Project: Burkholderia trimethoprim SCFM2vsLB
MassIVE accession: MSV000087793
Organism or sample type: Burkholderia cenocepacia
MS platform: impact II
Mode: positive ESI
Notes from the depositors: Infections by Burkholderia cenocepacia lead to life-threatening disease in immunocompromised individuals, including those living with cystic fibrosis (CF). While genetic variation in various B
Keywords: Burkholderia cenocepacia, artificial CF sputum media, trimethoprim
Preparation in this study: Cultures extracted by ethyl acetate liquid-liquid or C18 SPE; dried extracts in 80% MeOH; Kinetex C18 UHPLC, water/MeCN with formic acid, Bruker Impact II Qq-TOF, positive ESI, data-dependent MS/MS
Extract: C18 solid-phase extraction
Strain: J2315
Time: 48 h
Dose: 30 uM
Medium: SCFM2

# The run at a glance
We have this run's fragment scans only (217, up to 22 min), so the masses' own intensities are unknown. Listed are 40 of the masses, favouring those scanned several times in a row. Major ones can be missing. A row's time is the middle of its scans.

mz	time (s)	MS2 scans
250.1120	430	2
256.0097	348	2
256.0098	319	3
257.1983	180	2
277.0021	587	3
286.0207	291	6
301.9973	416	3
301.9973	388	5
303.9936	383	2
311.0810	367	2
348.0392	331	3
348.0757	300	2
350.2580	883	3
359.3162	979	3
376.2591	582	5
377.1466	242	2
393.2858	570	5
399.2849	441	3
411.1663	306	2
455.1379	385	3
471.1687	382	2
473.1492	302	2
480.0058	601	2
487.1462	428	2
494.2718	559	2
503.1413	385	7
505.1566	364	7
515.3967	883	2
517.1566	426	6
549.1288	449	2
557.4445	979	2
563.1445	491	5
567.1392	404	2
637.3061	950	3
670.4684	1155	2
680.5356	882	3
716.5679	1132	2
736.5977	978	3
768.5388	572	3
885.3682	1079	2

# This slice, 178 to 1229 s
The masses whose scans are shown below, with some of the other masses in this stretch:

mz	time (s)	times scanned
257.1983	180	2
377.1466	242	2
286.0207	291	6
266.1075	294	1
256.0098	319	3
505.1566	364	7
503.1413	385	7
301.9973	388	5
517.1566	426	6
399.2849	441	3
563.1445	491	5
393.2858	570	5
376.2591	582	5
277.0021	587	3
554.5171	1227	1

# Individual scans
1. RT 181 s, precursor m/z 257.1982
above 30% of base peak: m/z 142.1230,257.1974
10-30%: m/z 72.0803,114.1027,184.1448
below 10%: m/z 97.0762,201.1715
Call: Ion C12H25N4O2+, likely [M+H]+ of C12H24N4O2; structure open. Confidence 0.95.
Assigned peaks:
  72.0803 = C4H10N+
  97.0762 = C5H9N2+
  114.1027 = C5H12N3+
  142.1230 = C8H16NO+
  184.1448 = C9H18N3O+ (C3H7NO lost)
  201.1715 = C9H21N4O+ (C3H4O lost)
  257.1974 = C12H25N4O2+ precursor

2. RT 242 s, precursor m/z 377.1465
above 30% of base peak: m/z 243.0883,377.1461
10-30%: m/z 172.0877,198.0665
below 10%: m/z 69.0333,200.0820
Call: Riboflavin, C17H20N4O6, [M+H]+, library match (level 2). SMILES Cc1cc2nc3c(=O)[nH]c(=O)nc-3n(CC(O)C(O)C(O)CO)c2cc1C A positional isomer or stereoisomer could give the same spectrum. Belongs to Organoheterocyclic compounds > Pteridines and derivatives.
Assigned peaks:
  69.0333 = C4H5O+
  172.0877 = C10H10N3+
  198.0665 = C11H8N3O+
  200.0820 = C11H10N3O+
  377.1461 = C17H21N4O6+ precursor

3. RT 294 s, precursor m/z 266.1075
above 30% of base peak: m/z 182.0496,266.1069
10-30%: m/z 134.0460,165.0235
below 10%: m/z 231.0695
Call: Ion C11H16N5OS+, likely [M+H]+ of C11H15N5OS; structure open. Confidence 0.92. Class: Imidazopyrimidines.
Ranked candidates for C11H15N5OS [M+H]+:
  CSc1nc(NCC=C(C)CO)c2[nH]cnc2n1 (37%)
  CSc1nc(NC(O)C=C(C)C)c2[nH]cnc2n1 (9%)
  not listed (54%)
Assigned peaks:
  134.0460 = C5H4N5+
  165.0235 = C6H5N4S+
  182.0496 = C6H8N5S+ (C5H8O lost)
  266.1069 = C11H16N5OS+ precursor

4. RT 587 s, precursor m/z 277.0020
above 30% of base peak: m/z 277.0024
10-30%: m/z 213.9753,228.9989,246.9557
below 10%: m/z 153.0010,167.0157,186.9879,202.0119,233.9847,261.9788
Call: Ion C10H13O3S3+, likely [M+H]+ of C10H12O3S3; structure open. Confidence 0.97.
Ranked candidates for C10H12O3S3 [M+H]+:
  COC1=C(SC)C(=O)C(SC)=C(SC)C1=O (in silico) (19%)
  not listed (81%)
Assigned peaks:
  153.0010 = C7H5O2S+
  167.0157 = C8H7O2S+
  186.9879 = C7H7O2S2+ (C3H6OS lost)
  228.9989 = C9H9O3S2+ (CH4S lost)
  246.9557 = C8H7O3S3+ (C2H6 lost)
  277.0024 = C10H13O3S3+ precursor

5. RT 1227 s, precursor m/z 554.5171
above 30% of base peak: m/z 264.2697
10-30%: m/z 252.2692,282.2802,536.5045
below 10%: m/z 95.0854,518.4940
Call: Ion C34H68NO4+, likely [M+H]+ of C34H67NO4; structure open. Confidence 0.97.
Assigned peaks:
  252.2692 = C17H34N+
  264.2697 = C18H34N+
  282.2802 = C18H36NO+
  518.4940 = C34H64NO2+ (2 H2O lost)
  536.5045 = C34H66NO3+ (H2O lost)

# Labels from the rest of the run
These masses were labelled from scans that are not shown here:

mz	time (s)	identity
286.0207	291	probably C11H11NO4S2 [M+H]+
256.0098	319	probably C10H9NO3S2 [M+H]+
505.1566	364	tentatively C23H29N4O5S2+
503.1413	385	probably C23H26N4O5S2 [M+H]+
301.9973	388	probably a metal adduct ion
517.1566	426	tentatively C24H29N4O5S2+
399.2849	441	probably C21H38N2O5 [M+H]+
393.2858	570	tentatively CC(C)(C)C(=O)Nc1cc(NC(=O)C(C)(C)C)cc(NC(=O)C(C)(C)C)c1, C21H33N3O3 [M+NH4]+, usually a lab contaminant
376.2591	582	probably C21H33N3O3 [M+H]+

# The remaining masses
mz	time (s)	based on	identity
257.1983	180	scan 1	probably C12H24N4O2 [M+H]+
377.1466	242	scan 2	putatively Riboflavin, C17H20N4O6 [M+H]+
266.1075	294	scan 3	probably C11H15N5OS [M+H]+
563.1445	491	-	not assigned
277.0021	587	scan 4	probably C10H12O3S3 [M+H]+
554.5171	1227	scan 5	probably C34H67NO4 [M+H]+